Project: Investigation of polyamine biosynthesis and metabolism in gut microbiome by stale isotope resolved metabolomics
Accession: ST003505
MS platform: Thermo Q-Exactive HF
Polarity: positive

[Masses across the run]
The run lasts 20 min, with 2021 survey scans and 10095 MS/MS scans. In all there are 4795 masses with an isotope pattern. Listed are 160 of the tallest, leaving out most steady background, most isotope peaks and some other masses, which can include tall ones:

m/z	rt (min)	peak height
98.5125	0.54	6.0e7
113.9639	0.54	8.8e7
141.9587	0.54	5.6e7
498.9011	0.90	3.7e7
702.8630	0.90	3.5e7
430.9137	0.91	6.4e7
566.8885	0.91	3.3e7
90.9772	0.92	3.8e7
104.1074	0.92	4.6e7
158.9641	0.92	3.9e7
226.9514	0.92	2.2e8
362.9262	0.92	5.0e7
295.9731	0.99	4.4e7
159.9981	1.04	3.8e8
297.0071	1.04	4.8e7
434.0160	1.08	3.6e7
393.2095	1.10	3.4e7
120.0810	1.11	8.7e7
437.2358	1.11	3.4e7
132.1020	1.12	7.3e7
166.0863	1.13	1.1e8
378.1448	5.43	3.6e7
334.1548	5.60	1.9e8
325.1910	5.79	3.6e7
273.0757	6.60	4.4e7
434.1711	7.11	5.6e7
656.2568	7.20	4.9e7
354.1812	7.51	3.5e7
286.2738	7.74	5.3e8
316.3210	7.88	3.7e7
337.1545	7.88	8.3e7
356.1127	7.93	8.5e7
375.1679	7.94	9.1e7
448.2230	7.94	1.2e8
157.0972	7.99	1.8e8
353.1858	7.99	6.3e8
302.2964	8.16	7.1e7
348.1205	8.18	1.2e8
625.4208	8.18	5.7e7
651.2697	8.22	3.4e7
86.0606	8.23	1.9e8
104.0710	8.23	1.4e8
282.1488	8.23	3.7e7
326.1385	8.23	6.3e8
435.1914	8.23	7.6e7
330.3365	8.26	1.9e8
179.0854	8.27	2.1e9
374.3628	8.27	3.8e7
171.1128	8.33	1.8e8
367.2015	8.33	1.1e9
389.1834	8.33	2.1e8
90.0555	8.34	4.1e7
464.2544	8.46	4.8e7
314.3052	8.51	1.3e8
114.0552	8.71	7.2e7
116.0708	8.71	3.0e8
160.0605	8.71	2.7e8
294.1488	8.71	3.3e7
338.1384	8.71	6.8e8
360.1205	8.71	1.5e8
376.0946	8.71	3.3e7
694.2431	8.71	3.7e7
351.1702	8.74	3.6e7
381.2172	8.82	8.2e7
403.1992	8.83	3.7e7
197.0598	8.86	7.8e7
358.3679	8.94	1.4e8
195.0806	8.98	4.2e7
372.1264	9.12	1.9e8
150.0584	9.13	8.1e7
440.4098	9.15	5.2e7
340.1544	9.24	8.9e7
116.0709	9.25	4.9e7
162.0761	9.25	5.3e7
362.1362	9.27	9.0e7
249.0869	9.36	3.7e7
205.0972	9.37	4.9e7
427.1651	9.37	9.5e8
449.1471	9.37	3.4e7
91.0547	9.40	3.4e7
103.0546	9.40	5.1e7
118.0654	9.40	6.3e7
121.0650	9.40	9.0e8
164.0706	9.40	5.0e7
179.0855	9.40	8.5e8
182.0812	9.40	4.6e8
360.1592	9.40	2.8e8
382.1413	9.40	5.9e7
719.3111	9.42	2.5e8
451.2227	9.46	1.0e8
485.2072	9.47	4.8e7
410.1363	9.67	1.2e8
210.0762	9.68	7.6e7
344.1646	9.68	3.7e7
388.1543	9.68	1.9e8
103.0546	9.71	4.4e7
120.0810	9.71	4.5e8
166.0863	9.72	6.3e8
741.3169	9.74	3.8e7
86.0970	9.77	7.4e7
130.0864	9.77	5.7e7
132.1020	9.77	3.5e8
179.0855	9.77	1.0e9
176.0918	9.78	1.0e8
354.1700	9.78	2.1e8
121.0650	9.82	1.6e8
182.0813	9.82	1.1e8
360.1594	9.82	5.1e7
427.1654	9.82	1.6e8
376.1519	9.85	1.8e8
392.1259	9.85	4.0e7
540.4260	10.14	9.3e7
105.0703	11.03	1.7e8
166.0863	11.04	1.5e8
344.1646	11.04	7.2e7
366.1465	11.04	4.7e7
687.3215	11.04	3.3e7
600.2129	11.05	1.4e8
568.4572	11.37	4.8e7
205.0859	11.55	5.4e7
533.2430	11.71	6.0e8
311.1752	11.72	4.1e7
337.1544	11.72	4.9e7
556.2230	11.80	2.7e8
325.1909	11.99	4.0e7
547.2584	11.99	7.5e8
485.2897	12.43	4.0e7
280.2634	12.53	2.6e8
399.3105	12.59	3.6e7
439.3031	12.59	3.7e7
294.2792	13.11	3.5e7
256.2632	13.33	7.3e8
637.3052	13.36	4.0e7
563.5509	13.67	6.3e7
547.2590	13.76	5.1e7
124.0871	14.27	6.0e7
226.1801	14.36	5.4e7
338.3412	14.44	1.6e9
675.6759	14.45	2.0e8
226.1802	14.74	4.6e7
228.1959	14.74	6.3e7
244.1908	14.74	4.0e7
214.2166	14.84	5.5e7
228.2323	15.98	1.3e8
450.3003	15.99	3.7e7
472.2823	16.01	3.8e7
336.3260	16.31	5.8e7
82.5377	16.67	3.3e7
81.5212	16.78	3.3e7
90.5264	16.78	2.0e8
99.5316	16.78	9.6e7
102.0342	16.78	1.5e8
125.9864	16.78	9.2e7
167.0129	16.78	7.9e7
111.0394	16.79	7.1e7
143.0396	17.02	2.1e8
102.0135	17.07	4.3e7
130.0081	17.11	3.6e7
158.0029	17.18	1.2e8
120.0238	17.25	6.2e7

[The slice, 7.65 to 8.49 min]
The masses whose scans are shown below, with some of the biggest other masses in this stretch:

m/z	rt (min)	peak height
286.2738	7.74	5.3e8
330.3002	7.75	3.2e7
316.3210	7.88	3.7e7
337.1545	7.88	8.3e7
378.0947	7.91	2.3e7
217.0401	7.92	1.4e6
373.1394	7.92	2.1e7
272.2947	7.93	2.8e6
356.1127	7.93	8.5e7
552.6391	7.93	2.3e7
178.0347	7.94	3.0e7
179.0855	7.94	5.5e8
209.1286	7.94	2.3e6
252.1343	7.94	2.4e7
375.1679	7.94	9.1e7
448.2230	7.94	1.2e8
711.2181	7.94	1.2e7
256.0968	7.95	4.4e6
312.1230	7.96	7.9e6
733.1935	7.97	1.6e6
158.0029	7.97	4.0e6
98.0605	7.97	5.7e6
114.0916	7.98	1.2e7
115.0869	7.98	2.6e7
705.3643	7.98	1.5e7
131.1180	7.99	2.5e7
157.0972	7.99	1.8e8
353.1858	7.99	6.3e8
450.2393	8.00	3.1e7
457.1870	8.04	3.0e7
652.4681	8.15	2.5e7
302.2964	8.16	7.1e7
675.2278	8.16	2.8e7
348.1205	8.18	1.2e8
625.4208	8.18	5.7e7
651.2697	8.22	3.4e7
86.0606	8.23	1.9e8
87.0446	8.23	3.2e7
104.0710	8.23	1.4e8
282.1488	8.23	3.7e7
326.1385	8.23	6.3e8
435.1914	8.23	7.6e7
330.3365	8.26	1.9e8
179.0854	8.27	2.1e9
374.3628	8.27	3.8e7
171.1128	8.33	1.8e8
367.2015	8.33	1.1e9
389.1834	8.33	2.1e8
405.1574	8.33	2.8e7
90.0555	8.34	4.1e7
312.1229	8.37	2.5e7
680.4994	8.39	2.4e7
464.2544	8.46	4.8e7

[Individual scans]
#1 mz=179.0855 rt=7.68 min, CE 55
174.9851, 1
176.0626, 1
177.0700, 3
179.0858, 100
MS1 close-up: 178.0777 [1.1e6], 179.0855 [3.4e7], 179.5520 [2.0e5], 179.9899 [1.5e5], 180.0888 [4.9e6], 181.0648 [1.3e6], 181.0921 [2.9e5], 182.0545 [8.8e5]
Composition C14H11+; not identified further. Possibly formed in the source.

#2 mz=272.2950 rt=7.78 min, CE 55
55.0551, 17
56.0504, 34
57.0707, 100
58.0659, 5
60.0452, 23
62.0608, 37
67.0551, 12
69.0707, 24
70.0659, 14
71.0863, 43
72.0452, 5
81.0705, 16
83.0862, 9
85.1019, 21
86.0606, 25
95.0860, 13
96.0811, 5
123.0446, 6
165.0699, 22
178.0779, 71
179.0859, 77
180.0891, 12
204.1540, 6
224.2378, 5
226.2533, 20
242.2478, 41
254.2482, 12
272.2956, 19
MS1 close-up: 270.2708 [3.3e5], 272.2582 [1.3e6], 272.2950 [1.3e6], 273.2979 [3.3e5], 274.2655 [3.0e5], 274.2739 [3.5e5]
Best ion formula, uncertain: C17H38NO+. This spectrum alone may not be enough to confirm it. (p = 0.83).
Annotated peaks:
55.0551 C4H7+
57.0707 C4H9+
67.0551 C5H7+
69.0707 C5H9+
71.0863 C5H11+
81.0705 C6H9+
83.0862 C6H11+
85.1019 C6H13+ (loss of C11H25NO)
95.0860 C7H11+
224.2378 C15H30N+
226.2533 C15H32N+ (loss of C2H6O)
272.2956 C17H38NO+ precursor

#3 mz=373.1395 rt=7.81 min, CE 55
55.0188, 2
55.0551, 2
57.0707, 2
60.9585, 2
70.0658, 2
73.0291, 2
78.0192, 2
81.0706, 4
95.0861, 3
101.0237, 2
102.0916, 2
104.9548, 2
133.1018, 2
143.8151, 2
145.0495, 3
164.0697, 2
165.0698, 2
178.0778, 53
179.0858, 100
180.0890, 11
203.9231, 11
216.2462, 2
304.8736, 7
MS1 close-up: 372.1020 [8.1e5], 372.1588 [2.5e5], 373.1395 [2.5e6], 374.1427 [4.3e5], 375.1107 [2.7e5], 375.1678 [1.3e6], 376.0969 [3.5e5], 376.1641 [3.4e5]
Likely formula C19H17NO6 ([M+NH4]+, ion C19H21N2O6+). (p = 0.94).
Ranked candidates for C19H17NO6 [M+NH4]+:
O=C(O)CCC(=O)NOC(=O)OCC1c2ccccc2-c2ccccc21: 0.17
O=C(O)CCC(=O)ONC(=O)OCC1c2ccccc2-c2ccccc21 (in silico): 0.06
O=C(O)CCC(=O)NOC(=O)OCc1cccc2c1Cc1ccccc1-2: 0.03
other: 0.74
Annotated peaks:
81.0706 C6H9+
178.0778 C14H10+•
179.0858 C14H11+ (loss of C5H10N2O6)

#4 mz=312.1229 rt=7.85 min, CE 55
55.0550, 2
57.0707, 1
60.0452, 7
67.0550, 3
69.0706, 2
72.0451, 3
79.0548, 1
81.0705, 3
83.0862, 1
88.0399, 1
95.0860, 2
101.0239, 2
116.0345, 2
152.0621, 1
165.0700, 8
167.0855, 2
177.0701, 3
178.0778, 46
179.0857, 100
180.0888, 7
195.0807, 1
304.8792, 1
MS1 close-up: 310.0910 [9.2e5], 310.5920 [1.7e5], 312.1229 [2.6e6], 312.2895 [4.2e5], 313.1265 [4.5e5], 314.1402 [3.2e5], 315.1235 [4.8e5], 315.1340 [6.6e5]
Composition C18H18NO4+; not identified further. (p = 0.98).
Annotated peaks:
60.0452 C2H6NO+
165.0700 C13H9+ (loss of C5H9NO4)
178.0778 C14H10+•
179.0857 C14H11+ (loss of C4H7NO4)

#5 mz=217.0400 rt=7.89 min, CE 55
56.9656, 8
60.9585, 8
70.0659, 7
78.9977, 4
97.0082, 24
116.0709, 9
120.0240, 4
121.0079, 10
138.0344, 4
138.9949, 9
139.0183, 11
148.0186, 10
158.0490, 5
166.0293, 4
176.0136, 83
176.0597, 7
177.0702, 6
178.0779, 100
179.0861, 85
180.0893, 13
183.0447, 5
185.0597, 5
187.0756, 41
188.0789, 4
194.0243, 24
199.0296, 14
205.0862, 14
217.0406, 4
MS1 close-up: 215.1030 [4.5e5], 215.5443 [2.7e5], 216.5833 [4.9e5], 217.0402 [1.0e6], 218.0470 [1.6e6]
Precursor loses H2O to 199.0296.

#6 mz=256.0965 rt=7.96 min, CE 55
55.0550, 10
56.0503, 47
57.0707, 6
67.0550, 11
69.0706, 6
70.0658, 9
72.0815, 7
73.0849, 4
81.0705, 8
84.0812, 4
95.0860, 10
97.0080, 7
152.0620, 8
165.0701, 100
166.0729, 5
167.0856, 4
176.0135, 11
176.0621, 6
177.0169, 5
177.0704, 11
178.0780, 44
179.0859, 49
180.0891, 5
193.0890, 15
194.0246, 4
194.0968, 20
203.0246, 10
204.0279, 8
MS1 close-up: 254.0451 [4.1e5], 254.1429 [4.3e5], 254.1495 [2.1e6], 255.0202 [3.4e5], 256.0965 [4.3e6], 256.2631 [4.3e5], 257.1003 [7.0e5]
Likely formula C15H13NO3 ([M+H]+, ion C15H14NO3+). (p = 0.93). Class: Fluorenes.
Annotated peaks:
55.0550 C4H7+
56.0503 C3H6N+
67.0550 C5H7+ (loss of C10H7NO3)
69.0706 C5H9+ (loss of C10H5NO3)
70.0658 C4H8N+ (loss of C11H6O3)
81.0705 C6H9+ (loss of C9H5NO3)
165.0701 C13H9+ (loss of C2H5NO3)
167.0856 C13H11+ (loss of C2H3NO3)
177.0704 C14H9+ (loss of CH5NO3)
178.0780 C14H10+•
179.0859 C14H11+ (loss of CH3NO3)
193.0890 C14H11N+•
194.0968 C14H12N+ (loss of CH2O3)

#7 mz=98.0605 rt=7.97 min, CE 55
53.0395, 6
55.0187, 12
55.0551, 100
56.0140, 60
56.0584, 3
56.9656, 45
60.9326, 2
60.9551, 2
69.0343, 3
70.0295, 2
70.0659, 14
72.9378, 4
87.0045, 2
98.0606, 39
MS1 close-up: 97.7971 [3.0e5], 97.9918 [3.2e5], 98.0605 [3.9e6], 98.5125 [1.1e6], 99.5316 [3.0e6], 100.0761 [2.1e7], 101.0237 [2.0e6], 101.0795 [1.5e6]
Composition C5H8NO+; not identified further. (p = 1.00).
Annotated peaks:
53.0395 C4H5+ (loss of CH3NO)
55.0187 C3H3O+ (loss of C2H5N)
55.0551 C4H7+ (loss of HNCO)
56.0140 C2H2NO+ (loss of C3H6)
70.0659 C4H8N+ (loss of CO)
98.0606 C5H8NO+ precursor

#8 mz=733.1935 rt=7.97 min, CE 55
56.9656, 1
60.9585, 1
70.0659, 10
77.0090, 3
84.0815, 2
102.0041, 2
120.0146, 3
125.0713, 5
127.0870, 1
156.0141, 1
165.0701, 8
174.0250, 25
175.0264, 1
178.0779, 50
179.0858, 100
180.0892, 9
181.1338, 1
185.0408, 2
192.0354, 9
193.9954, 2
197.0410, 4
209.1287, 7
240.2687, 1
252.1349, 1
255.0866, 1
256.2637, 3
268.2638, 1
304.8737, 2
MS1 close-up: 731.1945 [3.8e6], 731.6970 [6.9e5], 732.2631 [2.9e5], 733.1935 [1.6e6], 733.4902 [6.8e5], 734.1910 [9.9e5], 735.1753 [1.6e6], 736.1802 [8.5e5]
Low-mass fragments fit 125.0713 C6H9N2O+, 70.0659 C4H8N+.

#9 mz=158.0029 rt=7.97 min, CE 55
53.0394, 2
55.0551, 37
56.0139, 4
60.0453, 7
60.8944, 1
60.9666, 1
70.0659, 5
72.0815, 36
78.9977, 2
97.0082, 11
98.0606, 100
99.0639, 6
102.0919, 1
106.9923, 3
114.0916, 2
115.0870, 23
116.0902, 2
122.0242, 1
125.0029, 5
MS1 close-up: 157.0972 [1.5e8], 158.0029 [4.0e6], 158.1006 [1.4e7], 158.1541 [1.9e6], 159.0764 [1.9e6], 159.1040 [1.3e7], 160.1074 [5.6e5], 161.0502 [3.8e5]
Unknown. The spectrum may be mixed.

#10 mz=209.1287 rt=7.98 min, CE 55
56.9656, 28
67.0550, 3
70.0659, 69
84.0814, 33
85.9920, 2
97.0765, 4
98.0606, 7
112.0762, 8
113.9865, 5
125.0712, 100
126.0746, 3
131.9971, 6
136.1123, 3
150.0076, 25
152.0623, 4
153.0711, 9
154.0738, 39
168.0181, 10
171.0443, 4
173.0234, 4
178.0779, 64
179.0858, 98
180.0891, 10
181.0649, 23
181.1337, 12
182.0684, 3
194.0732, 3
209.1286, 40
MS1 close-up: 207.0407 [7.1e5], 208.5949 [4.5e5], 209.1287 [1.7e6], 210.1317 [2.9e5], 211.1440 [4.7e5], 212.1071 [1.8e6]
Composition C11H17N2O2+; not identified further. Another ion of the same compound would help confirm this. (p = 0.97).
Annotated peaks:
70.0659 C4H8N+ (loss of C7H9NO2)
84.0814 C5H10N+ (loss of C6H7NO2)
97.0765 C5H9N2+ (loss of C6H8O2)
98.0606 C5H8NO+ (loss of C6H9NO)
112.0762 C6H10NO+ (loss of C5H7NO)
125.0712 C6H9N2O+ (loss of C5H8O)
154.0738 C7H10N2O2+•
181.1337 C10H17N2O+ (loss of CO)
209.1286 C11H17N2O2+ precursor

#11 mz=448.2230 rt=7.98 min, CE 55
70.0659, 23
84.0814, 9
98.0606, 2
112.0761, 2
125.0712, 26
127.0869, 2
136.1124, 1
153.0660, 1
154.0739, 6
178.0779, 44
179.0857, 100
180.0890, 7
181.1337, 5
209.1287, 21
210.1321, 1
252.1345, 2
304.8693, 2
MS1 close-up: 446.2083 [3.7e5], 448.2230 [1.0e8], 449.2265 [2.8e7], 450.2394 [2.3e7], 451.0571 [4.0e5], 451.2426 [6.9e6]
Likely formula C26H29N3O4 ([M+H]+, ion C26H30N3O4+). (p = 0.87). Class: Fluorenes.
Ranked candidates for C26H29N3O4 [M+H]+:
O=C(NCCCCC1NC(=O)C2CCCN2C1=O)OCC1c2ccccc2-c2ccccc21 (in silico): 0.16
other: 0.84
Annotated peaks:
70.0659 C4H8N+
84.0814 C5H10N+
125.0712 C6H9N2O+
178.0779 C14H10+•
179.0857 C14H11+
181.1337 C10H17N2O+
209.1287 C11H17N2O2+

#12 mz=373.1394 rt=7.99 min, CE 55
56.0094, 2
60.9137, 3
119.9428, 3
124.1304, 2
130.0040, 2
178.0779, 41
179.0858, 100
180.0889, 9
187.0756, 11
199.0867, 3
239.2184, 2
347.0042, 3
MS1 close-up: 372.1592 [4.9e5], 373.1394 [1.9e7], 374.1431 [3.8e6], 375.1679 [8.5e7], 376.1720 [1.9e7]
Likely formula C19H17NO6 ([M+NH4]+, ion C19H21N2O6+). (p = 0.94).
Ranked candidates for C19H17NO6 [M+NH4]+:
O=C(O)CCC(=O)NOC(=O)OCC1c2ccccc2-c2ccccc21: 0.17
O=C(O)CCC(=O)ONC(=O)OCC1c2ccccc2-c2ccccc21 (in silico): 0.06
O=C(O)CCC(=O)NOC(=O)OCc1cccc2c1Cc1ccccc1-2: 0.03
other: 0.74
Annotated peaks:
178.0779 C14H10+•
179.0858 C14H11+ (loss of C5H10N2O6)
187.0756 C12H11O2+ (loss of C7H10N2O4)

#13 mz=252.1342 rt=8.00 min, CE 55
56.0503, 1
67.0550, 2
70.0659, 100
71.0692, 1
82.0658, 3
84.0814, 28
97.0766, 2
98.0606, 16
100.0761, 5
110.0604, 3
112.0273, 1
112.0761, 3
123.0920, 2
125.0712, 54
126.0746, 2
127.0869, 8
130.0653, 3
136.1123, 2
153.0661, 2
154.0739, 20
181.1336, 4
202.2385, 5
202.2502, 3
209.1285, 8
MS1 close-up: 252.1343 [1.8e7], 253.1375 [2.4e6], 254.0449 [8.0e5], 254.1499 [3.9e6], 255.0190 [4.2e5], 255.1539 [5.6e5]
Best ion formula, uncertain: C12H18N3O3+. (p = 0.51).
Annotated peaks:
70.0659 C4H8N+ (loss of C8H10N2O3)
84.0814 C5H10N+ (loss of C7H8N2O3)
98.0606 C5H8NO+ (loss of C7H10N2O2)
100.0761 C5H10NO+ (loss of C7H8N2O2)
125.0712 C6H9N2O+ (loss of C6H9NO2)
127.0869 C6H11N2O+ (loss of C6H7NO2)
154.0739 C7H10N2O2+•
181.1336 C10H17N2O+ (loss of C2HNO2)
209.1285 C11H17N2O2+ (loss of HNCO)

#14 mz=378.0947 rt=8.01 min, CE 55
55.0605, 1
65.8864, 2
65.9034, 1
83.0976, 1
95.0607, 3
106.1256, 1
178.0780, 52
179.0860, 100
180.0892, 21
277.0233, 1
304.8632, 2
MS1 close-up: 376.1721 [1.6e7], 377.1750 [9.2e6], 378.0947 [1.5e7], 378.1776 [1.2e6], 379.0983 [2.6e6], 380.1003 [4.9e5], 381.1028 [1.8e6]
Comes out with scan 3, and the two masses fit one molecule, C19H17NO6, as [M+NH4]+ there and [M+Na]+ here. That would make the ion C19H17NNaO6+.
Annotated peaks:
178.0780 C14H10+•
179.0860 C14H11+ (loss of C5H6NNaO6)

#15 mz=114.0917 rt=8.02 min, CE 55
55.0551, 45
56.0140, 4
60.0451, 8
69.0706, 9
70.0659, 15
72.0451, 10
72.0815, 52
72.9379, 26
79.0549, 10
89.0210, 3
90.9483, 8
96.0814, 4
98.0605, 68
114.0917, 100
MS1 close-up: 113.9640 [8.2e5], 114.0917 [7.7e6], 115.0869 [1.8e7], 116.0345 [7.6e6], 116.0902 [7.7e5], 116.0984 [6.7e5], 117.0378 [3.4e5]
Best ion formula, uncertain: C6H12NO+. Possibly formed in the source. (p = 0.90).
Annotated peaks:
55.0551 C4H7+ (loss of C2H5NO)
56.0140 C2H2NO+ (loss of C4H10)
60.0451 C2H6NO+ (loss of C4H6)
69.0706 C5H9+ (loss of CH3NO)
70.0659 C4H8N+ (loss of C2H4O)
72.0451 C3H6NO+ (loss of C3H6)
72.0815 C4H10N+ (loss of C2H2O)
79.0549 C6H7+ (loss of H2O + NH3)
96.0814 C6H10N+ (loss of H2O)
98.0605 C5H8NO+ (loss of CH4)
114.0917 C6H12NO+ precursor

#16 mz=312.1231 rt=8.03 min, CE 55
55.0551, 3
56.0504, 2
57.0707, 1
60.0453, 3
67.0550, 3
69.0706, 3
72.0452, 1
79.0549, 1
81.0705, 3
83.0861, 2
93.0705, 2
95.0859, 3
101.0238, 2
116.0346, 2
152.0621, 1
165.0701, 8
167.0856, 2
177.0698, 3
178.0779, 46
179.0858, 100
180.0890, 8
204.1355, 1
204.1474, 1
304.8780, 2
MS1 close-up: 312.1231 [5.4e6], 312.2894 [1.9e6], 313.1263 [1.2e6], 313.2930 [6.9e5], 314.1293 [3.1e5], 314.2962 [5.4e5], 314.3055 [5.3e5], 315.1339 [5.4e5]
Composition C18H18NO4+; not identified further. (p = 0.98).
Annotated peaks:
165.0701 C13H9+ (loss of C5H9NO4)
178.0779 C14H10+•
179.0858 C14H11+ (loss of C4H7NO4)

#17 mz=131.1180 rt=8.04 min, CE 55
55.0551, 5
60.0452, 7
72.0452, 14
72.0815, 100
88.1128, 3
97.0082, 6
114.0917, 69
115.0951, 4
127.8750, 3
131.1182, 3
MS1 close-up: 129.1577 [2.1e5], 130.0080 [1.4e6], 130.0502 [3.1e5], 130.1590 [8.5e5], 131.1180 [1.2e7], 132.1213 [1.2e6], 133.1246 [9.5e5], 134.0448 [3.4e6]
[M+H]+, C6H14N2O, C(N)CCCNC(C)=O, N-acetylputrescine [level 2].
Annotated peaks:
55.0551 C4H7+ (loss of C2H8N2O)
60.0452 C2H6NO+ (loss of C4H9N)
72.0452 C3H6NO+ (loss of C3H9N)
72.0815 C4H10N+ (*CCCCN)
114.0917 C6H12NO+ (loss of NH3)
131.1182 C6H15N2O+ precursor

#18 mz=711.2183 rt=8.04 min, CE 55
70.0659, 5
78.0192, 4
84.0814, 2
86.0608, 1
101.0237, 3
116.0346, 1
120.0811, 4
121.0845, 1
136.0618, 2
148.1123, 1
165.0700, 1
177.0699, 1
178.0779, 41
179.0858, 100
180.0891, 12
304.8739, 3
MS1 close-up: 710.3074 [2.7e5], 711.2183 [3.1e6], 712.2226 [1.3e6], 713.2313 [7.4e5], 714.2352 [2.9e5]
This mass peaks at the same time as that of scan 3, and the two masses fit one molecule, C19H17NO6, as [M+NH4]+ there and [2M+H]+ here. The ion is then C38H35N2O12+.
Annotated peaks:
70.0659 C4H8N+
120.0811 C8H10N+
178.0779 C14H10+•
179.0858 C14H11+

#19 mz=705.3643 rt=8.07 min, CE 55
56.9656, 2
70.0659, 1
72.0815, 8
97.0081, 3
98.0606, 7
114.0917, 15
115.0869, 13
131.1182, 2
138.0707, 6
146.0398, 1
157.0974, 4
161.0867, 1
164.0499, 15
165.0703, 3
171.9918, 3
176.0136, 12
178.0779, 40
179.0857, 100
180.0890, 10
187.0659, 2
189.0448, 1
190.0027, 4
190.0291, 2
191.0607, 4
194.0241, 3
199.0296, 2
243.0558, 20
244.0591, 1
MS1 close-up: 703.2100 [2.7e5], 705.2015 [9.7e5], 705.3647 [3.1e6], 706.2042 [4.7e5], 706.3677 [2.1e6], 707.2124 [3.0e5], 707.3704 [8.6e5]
Best ion formula, uncertain: C42H49N4O6+. (p = 0.68).
Annotated peaks:
72.0815 C4H10N+
98.0606 C5H8NO+
114.0917 C6H12NO+
115.0869 C5H11N2O+
178.0779 C14H10+•
179.0857 C14H11+
191.0607 C13H7N2+

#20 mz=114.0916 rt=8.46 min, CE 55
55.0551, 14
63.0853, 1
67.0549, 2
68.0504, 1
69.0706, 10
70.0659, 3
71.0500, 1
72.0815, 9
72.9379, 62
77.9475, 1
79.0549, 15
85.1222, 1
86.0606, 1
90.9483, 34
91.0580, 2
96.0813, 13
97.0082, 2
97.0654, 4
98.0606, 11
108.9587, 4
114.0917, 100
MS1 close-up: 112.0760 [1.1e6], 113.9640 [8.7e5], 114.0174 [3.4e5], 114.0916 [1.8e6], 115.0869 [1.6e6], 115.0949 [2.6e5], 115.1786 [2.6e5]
This mass peaks at the same time as that of scan 17, and together they fit one molecule, C6H14N2O, as [M+H]+ there and [M+H-NH3]+ here. So this ion is probably C6H12NO+.

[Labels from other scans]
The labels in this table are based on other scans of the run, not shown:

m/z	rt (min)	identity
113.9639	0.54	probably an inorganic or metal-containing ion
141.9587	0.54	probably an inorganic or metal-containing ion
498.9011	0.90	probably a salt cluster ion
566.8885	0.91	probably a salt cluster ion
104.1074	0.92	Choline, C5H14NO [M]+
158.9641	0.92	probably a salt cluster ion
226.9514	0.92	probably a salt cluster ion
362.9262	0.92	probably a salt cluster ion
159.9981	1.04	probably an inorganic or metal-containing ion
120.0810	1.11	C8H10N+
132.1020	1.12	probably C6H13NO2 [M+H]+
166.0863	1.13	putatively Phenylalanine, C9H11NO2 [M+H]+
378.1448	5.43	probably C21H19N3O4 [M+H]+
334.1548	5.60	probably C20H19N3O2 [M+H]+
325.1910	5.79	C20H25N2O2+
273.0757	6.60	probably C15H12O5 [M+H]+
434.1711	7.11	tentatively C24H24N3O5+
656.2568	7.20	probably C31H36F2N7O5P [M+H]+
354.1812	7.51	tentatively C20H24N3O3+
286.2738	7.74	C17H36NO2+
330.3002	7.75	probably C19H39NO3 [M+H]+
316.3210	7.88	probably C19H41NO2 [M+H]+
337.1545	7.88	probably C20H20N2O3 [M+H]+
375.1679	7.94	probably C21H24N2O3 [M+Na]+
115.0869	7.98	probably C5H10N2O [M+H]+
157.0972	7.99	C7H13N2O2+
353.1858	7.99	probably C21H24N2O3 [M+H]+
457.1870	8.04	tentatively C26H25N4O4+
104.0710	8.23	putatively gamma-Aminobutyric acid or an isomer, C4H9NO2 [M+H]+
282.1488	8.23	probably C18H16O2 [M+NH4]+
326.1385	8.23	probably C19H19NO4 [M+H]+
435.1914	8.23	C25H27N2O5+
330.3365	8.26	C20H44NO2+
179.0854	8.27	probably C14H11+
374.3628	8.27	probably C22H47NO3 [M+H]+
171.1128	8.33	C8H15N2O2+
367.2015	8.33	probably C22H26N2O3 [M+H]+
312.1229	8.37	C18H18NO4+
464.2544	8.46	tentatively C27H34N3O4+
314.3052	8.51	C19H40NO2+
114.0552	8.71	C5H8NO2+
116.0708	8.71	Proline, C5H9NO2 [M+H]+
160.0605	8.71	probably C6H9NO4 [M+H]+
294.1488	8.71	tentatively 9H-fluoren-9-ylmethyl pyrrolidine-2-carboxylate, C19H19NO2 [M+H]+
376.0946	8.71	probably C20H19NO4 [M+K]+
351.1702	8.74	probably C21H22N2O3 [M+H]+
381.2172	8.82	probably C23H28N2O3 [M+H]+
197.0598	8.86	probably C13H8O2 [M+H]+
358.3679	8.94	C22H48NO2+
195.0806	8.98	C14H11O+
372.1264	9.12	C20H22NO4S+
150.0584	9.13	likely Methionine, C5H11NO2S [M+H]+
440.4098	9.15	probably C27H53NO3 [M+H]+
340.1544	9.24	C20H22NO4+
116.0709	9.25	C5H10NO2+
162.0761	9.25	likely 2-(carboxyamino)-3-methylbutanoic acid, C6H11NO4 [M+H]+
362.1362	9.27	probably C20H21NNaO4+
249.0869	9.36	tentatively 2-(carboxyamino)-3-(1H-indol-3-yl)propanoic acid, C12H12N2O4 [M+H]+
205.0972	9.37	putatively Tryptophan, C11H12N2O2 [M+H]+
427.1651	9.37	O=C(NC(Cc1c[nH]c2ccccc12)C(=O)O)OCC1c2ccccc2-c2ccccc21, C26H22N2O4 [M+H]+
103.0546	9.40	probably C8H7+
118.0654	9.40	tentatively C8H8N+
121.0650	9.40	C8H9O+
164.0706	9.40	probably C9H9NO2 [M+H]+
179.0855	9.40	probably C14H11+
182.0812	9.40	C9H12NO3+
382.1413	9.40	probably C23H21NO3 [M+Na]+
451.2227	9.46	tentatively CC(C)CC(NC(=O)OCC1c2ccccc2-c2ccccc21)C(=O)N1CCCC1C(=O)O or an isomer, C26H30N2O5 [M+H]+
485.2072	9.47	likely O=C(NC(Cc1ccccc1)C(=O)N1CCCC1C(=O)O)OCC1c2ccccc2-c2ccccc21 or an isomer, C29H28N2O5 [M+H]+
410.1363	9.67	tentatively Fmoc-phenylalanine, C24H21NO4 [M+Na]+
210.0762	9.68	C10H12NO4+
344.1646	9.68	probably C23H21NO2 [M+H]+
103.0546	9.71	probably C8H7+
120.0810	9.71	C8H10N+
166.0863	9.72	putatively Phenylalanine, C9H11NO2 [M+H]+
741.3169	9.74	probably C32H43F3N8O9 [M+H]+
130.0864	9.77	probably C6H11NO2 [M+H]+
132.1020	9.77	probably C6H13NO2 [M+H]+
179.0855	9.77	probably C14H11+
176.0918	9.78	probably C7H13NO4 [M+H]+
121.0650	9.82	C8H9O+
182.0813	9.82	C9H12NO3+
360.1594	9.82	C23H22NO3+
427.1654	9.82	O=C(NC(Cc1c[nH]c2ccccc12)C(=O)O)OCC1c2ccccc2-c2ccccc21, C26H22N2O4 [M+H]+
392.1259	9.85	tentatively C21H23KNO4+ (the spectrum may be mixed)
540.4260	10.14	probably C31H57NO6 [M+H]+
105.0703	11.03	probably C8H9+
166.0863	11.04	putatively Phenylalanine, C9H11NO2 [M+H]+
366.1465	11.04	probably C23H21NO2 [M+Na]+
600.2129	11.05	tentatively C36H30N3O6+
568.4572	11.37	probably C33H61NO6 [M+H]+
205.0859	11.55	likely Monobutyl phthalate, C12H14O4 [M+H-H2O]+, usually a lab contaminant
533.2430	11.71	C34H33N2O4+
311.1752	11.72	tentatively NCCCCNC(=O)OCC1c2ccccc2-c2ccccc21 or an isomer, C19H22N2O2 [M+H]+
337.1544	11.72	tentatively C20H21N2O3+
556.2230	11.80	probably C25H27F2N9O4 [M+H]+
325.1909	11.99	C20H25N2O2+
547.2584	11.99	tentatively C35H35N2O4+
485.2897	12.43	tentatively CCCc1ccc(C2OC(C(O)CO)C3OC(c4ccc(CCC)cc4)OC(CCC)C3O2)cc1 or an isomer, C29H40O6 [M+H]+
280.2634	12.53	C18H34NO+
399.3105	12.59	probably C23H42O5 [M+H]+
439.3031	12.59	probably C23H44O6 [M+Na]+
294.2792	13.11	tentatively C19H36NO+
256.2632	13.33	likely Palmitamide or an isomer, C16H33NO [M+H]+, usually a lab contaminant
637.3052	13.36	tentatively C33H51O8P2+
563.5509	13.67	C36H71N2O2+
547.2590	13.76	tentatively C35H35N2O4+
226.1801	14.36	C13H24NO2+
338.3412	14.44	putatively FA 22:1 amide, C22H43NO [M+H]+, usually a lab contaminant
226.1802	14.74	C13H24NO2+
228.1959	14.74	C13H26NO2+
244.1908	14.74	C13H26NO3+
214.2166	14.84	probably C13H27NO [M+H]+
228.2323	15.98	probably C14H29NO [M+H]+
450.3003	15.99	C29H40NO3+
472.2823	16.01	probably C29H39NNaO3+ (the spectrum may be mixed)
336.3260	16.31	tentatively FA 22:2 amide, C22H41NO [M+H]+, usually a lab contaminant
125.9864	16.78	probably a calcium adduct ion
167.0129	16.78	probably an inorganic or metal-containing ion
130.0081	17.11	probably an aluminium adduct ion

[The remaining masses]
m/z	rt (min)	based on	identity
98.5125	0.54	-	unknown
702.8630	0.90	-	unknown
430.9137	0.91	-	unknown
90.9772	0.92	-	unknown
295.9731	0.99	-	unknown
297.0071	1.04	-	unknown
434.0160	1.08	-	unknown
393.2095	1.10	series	likely an ethoxylated polymer, in a series with steps of C2H4O
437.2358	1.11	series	likely an ethoxylated polymer, in a series with steps of C2H4O
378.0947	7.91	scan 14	probably C19H17NO6 [M+Na]+
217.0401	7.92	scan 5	unknown
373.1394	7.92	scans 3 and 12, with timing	probably [M+NH4]+ of the molecule that gives 378.0947 (C19H17NO6)
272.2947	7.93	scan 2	tentatively C17H38NO+
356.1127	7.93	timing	probably [M+H]+ of the molecule that gives 378.0947 (C19H17NO6)
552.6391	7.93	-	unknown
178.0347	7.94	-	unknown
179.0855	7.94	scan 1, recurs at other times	probably C14H11+ (perhaps background, or a peak's tail)
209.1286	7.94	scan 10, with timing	C11H17N2O2+, probably an in-source fragment of the molecule that gives 448.2230 (C26H29N3O4)
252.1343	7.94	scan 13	tentatively C12H18N3O3+
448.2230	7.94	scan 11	probably C26H29N3O4 [M+H]+
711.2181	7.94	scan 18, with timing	probably [2M+H]+ of the molecule that gives 378.0947 (C19H17NO6)
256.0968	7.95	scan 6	probably C15H13NO3 [M+H]+
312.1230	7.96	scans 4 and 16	C18H18NO4+
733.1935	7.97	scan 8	unknown
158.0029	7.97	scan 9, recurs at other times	unknown (perhaps background, or a peak's tail)
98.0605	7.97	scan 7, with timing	probably [M+H-NH3]+ of the molecule that gives 115.0869 (C5H10N2O)
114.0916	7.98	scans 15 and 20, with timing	probably [M+H-NH3]+ of the molecule that gives 131.1180 (putatively N-acetylputrescine)
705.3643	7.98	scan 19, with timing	probably [2M+H]+ of the molecule that gives 353.1858 (C21H24N2O3)
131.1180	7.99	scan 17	putatively N-acetylputrescine, C6H14N2O [M+H]+
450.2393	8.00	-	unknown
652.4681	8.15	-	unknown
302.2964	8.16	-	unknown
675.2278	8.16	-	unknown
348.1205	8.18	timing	probably [M+Na]+ of the molecule that gives 326.1385 (C19H19NO4)
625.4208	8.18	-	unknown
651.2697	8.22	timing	probably [2M+H]+ of the molecule that gives 326.1385 (C19H19NO4)
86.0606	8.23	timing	probably [M+H-H2O]+ of the molecule that gives 104.0710 (putatively gamma-Aminobutyric acid or an isomer)
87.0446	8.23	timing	probably [M+H-NH3]+ of the molecule that gives 104.0710 (putatively gamma-Aminobutyric acid or an isomer)
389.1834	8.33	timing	probably [M+Na]+ of the molecule that gives 367.2015 (C22H26N2O3)
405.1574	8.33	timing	probably [M+K]+ of the molecule that gives 367.2015 (C22H26N2O3)
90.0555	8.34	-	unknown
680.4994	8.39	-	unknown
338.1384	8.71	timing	probably [M+H]+ of the molecule that gives 376.0946 (C20H19NO4)
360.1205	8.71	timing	probably [M+Na]+ of the molecule that gives 376.0946 (C20H19NO4)
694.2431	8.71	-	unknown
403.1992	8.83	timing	probably [M+Na]+ of the molecule that gives 381.2172 (C23H28N2O3)
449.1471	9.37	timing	probably [M+Na]+ of the molecule that gives 427.1651 (C26H22N2O4)
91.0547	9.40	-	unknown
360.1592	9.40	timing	probably [M+H]+ of the molecule that gives 382.1413 (C23H21NO3)
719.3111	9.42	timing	probably [2M+H]+ of the molecule that gives 382.1413 (C23H21NO3)
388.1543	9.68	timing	probably [M+H]+ of the molecule that gives 410.1363 (tentatively Fmoc-phenylalanine)
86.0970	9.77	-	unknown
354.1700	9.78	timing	probably [M+H]+ of the molecule that gives 392.1259 (tentatively C21H23NO4)
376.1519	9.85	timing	probably [M+Na]+ of the molecule that gives 392.1259 (tentatively C21H23NO4)
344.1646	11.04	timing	probably [M+H]+ of the molecule that gives 366.1465 (C23H21NO2)
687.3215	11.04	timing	probably [2M+H]+ of the molecule that gives 366.1465 (C23H21NO2)
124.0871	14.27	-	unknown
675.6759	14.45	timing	probably [2M+H]+ of the molecule that gives 338.3412 (putatively FA 22:1 amide), usually a lab contaminant
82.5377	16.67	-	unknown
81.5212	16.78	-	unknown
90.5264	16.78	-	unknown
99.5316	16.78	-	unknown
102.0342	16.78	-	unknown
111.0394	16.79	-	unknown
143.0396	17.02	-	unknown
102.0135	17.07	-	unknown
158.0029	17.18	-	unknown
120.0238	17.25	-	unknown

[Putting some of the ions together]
- At 7.91 min, 4 masses probably come from one molecule, C19H17NO6: 378.0947 [M+Na]+, 356.1127 [M+H]+, 373.1394 [M+NH4]+ and 711.2181 [2M+H]+.
- At 7.94 min, 2 masses probably come from one molecule, C26H29N3O4: 448.2230 [M+H]+ and 209.1286 fragment.
- At 7.98 min, 2 masses probably come from one molecule, C5H10N2O: 115.0869 [M+H]+ and 98.0605 [M+H-NH3]+.
- At 7.99 min, 2 masses probably come from one molecule, putatively N-acetylputrescine (C6H14N2O): 131.1180 [M+H]+ and 114.0916 [M+H-NH3]+.
- At 7.99 min, 2 masses probably come from one molecule, C21H24N2O3: 353.1858 [M+H]+ and 705.3643 [2M+H]+.
- At 8.23 min, 3 masses probably come from one molecule, putatively gamma-Aminobutyric acid or an isomer (C4H9NO2): 104.0710 [M+H]+, 86.0606 [M+H-H2O]+ and 87.0446 [M+H-NH3]+.
- At 8.23 min, 3 masses probably come from one molecule, C19H19NO4: 326.1385 [M+H]+, 348.1205 [M+Na]+ and 651.2697 [2M+H]+.
- At 8.33 min, 3 masses probably come from one molecule, C22H26N2O3: 367.2015 [M+H]+, 389.1834 [M+Na]+ and 405.1574 [M+K]+.
- At 8.71 min, 3 masses probably come from one molecule, C20H19NO4: 376.0946 [M+K]+, 338.1384 [M+H]+ and 360.1205 [M+Na]+.
- At 8.82 min, 2 masses probably come from one molecule, C23H28N2O3: 381.2172 [M+H]+ and 403.1992 [M+Na]+.
- At 9.37 min, 2 masses probably come from one molecule, O=C(NC(Cc1c[nH]c2ccccc12)C(=O)O)OCC1c2ccccc2-c2ccccc21 (C26H22N2O4): 427.1651 [M+H]+ and 449.1471 [M+Na]+.
- At 9.40 min, 3 masses probably come from one molecule, C23H21NO3: 382.1413 [M+Na]+, 360.1592 [M+H]+ and 719.3111 [2M+H]+.
- At 9.67 min, 2 masses probably come from one molecule, tentatively Fmoc-phenylalanine (C24H21NO4): 410.1363 [M+Na]+ and 388.1543 [M+H]+.
- At 9.85 min, 3 masses probably come from one molecule, C21H23NO4: 392.1259 [M+K]+, 354.1700 [M+H]+ and 376.1519 [M+Na]+.
- At 11.04 min, 3 masses probably come from one molecule, C23H21NO2: 366.1465 [M+Na]+, 344.1646 [M+H]+ and 687.3215 [2M+H]+.
- At 14.44 min, 2 masses probably come from one molecule, putatively FA 22:1 amide (C22H43NO), usually a lab contaminant: 338.3412 [M+H]+ and 675.6759 [2M+H]+.